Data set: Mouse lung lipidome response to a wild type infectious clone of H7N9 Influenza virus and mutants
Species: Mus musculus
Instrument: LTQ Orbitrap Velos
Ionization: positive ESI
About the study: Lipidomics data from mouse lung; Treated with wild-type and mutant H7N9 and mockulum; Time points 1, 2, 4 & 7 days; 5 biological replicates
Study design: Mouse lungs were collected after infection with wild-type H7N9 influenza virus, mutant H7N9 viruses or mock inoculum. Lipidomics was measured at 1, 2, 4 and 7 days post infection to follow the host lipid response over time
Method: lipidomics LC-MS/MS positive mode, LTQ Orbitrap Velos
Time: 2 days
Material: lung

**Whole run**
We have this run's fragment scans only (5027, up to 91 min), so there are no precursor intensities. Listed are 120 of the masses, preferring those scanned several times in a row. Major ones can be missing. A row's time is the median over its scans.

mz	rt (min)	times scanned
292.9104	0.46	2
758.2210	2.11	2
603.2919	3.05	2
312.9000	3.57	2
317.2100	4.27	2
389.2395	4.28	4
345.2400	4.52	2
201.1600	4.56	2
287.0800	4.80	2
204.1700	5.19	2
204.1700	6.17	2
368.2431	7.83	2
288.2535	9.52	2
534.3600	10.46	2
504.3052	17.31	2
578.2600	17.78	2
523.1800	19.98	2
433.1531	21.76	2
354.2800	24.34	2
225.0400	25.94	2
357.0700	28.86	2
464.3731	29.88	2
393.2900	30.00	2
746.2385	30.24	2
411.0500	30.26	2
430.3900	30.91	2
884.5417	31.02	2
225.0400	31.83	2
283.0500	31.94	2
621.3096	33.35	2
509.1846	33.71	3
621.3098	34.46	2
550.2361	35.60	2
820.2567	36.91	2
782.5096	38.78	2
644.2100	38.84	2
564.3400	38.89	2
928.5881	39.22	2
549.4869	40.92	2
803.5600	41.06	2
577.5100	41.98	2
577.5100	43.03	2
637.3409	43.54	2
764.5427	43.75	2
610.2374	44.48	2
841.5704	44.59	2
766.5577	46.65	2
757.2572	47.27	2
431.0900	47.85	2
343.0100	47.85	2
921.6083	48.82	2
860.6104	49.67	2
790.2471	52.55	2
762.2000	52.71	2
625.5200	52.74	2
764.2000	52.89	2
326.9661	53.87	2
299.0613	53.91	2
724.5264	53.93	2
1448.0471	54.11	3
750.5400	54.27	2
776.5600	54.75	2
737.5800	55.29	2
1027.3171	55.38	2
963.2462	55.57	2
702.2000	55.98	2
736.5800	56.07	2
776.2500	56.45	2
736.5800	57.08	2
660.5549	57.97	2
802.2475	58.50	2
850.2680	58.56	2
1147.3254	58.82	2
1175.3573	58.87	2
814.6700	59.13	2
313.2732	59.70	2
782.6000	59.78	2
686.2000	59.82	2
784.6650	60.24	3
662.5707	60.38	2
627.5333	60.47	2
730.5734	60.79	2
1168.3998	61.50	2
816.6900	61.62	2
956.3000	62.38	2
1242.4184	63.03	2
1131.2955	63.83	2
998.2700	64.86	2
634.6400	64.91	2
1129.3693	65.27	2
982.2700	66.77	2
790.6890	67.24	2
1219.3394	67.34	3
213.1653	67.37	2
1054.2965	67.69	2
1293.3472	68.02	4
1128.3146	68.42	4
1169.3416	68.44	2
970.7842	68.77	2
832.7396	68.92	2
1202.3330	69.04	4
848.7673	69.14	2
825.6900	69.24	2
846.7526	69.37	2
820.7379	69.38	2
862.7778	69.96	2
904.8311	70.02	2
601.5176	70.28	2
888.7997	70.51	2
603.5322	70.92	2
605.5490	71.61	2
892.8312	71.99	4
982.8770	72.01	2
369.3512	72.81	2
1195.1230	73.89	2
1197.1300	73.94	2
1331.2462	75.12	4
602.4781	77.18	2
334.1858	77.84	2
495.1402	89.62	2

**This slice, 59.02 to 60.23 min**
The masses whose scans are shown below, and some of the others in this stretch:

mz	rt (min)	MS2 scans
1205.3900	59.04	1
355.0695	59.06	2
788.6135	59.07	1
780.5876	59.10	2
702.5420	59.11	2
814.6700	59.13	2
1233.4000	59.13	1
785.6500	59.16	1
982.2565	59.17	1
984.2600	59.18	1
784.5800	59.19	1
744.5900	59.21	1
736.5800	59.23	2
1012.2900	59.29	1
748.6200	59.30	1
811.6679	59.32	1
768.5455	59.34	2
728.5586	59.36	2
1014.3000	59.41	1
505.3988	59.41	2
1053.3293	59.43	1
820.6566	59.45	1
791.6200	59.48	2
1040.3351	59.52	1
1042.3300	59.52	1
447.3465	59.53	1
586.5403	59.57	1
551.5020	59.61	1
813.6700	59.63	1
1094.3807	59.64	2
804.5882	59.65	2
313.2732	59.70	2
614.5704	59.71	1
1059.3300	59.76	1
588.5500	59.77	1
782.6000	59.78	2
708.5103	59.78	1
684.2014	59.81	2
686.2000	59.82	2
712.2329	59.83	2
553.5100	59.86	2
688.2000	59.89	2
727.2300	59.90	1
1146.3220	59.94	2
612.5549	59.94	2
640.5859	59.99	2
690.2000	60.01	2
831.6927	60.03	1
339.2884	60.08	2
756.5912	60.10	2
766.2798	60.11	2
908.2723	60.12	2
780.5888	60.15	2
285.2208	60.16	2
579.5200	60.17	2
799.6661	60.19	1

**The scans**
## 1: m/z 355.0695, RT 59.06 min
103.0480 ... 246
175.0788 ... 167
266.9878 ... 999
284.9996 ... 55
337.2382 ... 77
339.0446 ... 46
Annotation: Reads as siloxane background ion. This scan alone may not settle the call.

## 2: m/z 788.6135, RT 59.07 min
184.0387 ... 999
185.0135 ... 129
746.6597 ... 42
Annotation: Probably PC 36:1, C44H86NO8P, as [M+H]+.
Peaks:
- 184.0387 C11H6NO2+

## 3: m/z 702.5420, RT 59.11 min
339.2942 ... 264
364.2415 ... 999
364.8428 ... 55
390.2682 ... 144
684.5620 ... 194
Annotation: Ion C39H77NO7P+, likely [M+H]+ of C39H76NO7P; structure open. Class: Glycerophospholipids. This scan alone may not settle the call.

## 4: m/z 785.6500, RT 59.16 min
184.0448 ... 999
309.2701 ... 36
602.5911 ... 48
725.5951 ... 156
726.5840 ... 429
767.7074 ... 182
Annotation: Tentative composition C45H90N2O6P+.

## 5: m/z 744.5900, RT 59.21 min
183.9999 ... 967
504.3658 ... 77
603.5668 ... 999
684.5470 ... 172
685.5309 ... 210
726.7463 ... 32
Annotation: Tentative composition C42H83NO7P+. This scan alone may not settle the call.

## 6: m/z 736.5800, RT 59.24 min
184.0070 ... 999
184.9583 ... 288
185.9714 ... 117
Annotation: Tentative composition C40H83NO8P+. This scan alone may not settle the call.

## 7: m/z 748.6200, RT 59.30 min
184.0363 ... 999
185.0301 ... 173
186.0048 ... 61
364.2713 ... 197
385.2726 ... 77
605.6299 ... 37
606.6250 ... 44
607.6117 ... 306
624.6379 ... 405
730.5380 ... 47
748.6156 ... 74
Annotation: Tentative composition C42H87NO7P+. This scan alone may not settle the call.

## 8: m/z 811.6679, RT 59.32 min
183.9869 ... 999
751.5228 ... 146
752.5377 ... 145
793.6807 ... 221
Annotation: Tentative composition C47H92N2O6P+. Another ion of the same compound would help confirm this.

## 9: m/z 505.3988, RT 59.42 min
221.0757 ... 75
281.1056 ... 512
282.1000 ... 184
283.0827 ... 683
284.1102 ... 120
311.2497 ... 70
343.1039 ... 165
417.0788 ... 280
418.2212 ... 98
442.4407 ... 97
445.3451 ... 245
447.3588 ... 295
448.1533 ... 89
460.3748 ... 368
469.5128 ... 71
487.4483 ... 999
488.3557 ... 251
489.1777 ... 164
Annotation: Tentative composition C30H53N2O4+. This scan alone may not settle the call. Some main peaks are unassigned, so the spectrum may be mixed.

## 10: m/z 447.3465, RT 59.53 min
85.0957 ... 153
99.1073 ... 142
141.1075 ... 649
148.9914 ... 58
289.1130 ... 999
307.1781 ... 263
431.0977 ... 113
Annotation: Tentative composition C28H47O4+. This scan alone may not settle the call. Some main peaks are unassigned, so the spectrum may be mixed.

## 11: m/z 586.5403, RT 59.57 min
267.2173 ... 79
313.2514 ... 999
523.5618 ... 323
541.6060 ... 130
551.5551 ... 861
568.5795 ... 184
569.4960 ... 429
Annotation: Tentative composition C35H72NO5+. This scan alone may not settle the call. Some main peaks are unassigned, so the spectrum may be mixed.

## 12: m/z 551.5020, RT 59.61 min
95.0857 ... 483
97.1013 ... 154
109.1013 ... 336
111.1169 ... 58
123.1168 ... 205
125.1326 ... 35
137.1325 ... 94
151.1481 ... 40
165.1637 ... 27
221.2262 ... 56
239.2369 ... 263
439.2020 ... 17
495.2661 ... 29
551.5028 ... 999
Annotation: Composition C35H67O4+; not identified further. Class: Glycerolipids.
Peaks:
- 551.5028 C35H67O4+ precursor
- 239.2369 C16H31O+
- 221.2262 C16H29+
- 165.1637 C12H21+
- 151.1481 C11H19+
- 137.1325 C10H17+
- 125.1326 C9H17+
- 123.1168 C9H15+
- 111.1169 C8H15+
- 109.1013 C8H13+
- 97.1013 C7H13+
- 95.0857 C7H11+

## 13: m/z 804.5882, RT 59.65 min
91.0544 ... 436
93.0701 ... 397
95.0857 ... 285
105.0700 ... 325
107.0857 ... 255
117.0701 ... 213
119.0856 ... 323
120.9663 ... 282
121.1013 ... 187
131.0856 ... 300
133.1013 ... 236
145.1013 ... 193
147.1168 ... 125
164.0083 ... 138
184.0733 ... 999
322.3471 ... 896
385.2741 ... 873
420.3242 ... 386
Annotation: Composition C47H83NO7P+; not identified further. Class: Glycerophospholipids.
Peaks:
- 420.3242 C22H47NO4P+
- 385.2741 C25H37O3+
- 322.3471 C22H44N+
- 184.0733 C5H15NO4P+
- 147.1168 C11H15+
- 145.1013 C11H13+
- 133.1013 C10H13+
- 131.0856 C10H11+
- 121.1013 C9H13+
- 119.0856 C9H11+
- 117.0701 C9H9+
- 107.0857 C8H11+
- 105.0700 C8H9+
- 95.0857 C7H11+
- 93.0701 C7H9+
- 91.0544 C7H7+

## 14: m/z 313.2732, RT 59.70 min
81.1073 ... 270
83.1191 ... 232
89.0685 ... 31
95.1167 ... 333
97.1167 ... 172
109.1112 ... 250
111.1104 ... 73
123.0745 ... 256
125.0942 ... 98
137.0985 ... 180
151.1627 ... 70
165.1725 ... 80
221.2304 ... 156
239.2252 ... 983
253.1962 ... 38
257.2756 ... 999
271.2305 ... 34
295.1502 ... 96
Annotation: Composition C19H37O3+; not identified further. This scan alone may not settle the call. Some main peaks are unassigned, so the spectrum may be mixed.

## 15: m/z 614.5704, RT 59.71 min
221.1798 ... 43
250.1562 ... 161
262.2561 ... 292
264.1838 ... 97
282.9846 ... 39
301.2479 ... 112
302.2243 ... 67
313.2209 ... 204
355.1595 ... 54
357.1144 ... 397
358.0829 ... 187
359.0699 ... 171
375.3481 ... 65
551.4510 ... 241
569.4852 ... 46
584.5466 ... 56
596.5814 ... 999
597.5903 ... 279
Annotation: Tentative composition C37H76NO5+. This scan alone may not settle the call. Some main peaks are unassigned, so the spectrum may be mixed.

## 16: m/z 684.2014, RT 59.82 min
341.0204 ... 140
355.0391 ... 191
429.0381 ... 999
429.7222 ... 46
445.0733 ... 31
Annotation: Reads as siloxane background ion. This scan alone may not settle the call.

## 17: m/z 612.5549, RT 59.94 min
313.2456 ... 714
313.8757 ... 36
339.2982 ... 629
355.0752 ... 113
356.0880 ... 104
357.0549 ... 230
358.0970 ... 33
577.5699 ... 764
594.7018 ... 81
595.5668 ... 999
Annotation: Composition C37H74NO5+; not identified further. This scan alone may not settle the call. Some main peaks are unassigned, so the spectrum may be mixed.

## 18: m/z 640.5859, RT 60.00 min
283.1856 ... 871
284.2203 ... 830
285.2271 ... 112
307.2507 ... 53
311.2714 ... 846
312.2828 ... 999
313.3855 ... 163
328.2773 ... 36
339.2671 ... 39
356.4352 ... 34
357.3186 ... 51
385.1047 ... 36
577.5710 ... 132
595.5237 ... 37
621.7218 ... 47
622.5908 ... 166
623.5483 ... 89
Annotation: Tentative composition C39H78NO5+.

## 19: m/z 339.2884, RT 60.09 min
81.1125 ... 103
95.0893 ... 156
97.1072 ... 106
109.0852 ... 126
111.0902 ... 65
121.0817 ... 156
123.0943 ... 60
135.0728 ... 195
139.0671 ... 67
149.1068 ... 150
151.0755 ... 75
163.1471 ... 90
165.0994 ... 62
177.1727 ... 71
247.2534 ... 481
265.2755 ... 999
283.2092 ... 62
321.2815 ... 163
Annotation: Composition C21H39O3+; not identified further. This scan alone may not settle the call.

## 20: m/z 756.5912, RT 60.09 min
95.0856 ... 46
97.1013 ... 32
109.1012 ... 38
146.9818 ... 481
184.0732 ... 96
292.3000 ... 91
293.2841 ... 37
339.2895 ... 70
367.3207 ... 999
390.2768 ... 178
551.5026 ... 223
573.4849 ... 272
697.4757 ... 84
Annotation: Composition C43H83NO7P+; not identified further. Class: Glycerophospholipids.
Peaks:
- 551.5026 C35H67O4+
- 390.2768 C20H41NO4P+
- 367.3207 C23H43O3+
- 339.2895 C21H39O3+
- 292.3000 C20H38N+
- 184.0732 C5H15NO4P+
- 95.0856 C7H11+

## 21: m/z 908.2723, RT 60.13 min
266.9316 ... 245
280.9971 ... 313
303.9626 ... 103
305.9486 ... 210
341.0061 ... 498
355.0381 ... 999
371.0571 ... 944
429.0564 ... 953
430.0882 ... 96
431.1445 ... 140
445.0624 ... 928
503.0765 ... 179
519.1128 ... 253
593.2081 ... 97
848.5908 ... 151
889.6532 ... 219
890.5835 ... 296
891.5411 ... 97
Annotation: Reads as siloxane background ion. This scan alone may not settle the call.

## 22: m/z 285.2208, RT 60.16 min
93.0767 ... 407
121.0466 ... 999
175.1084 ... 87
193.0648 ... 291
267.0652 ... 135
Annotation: Composition C20H29O+; not identified further. This scan alone may not settle the call. Some main peaks are unassigned, so the spectrum may be mixed.

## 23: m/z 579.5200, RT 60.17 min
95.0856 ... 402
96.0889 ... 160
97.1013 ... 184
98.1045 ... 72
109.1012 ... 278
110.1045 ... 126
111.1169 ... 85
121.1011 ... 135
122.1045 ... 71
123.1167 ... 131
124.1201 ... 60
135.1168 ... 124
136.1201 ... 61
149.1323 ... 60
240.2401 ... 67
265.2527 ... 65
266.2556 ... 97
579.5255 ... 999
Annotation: Fragments with one fitting formula: 149.1323 C11H17+, 135.1168 C10H15+, 123.1167 C9H15+, 121.1011 C9H13+, 111.1169 C8H15+, 109.1012 C8H13+, 97.1013 C7H13+, 95.0856 C7H11+. Formula: undetermined. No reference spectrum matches.

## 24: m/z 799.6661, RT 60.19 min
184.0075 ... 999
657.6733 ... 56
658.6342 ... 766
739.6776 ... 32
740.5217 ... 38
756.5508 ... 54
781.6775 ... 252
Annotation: Composition C46H92N2O6P+; not identified further. This scan alone may not settle the call.

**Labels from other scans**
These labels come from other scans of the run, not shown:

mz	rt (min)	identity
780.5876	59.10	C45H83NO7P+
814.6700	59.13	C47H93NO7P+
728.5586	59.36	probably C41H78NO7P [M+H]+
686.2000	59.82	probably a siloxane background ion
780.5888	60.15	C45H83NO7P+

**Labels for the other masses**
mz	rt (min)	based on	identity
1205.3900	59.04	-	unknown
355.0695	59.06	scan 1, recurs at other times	probably a siloxane background ion (perhaps background, or a peak's tail)
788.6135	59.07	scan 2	likely PC 36:1, C44H86NO8P [M+H]+
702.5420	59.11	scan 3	probably C39H76NO7P [M+H]+
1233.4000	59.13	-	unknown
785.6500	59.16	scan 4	tentatively C45H90N2O6P+
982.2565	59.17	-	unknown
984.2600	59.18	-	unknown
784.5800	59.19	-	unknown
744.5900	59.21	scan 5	tentatively C42H83NO7P+
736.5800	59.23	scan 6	tentatively C40H83NO8P+
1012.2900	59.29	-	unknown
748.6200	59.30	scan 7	tentatively C42H87NO7P+
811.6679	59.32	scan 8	tentatively C47H92N2O6P+
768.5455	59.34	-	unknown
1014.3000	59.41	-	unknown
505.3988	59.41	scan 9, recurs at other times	tentatively C30H53N2O4+ (the spectrum may be mixed) (perhaps background, or a peak's tail)
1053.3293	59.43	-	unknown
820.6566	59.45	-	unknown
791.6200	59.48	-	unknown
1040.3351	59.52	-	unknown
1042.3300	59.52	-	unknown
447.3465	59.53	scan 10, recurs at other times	tentatively C28H47O4+ (the spectrum may be mixed) (perhaps background, or a peak's tail)
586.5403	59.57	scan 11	tentatively C35H72NO5+ (the spectrum may be mixed)
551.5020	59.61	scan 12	C35H67O4+
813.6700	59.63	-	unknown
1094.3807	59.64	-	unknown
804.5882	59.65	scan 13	C47H83NO7P+
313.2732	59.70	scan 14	probably C19H37O3+ (the spectrum may be mixed)
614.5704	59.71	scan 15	tentatively C37H76NO5+ (the spectrum may be mixed)
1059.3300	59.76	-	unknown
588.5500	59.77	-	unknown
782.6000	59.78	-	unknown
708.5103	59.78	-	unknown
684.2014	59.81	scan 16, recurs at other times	probably a siloxane background ion (perhaps background, or a peak's tail)
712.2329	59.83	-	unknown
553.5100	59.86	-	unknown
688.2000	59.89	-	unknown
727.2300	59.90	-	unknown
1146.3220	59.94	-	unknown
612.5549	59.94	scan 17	probably C37H74NO5+ (the spectrum may be mixed)
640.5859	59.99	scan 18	tentatively C39H78NO5+
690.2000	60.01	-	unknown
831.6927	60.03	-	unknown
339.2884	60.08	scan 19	probably C21H39O3+
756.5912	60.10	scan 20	C43H83NO7P+
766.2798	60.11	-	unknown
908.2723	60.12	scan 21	probably a siloxane background ion
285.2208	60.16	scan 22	probably C20H29O+ (the spectrum may be mixed)
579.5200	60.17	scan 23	unknown
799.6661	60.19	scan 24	probably C46H92N2O6P+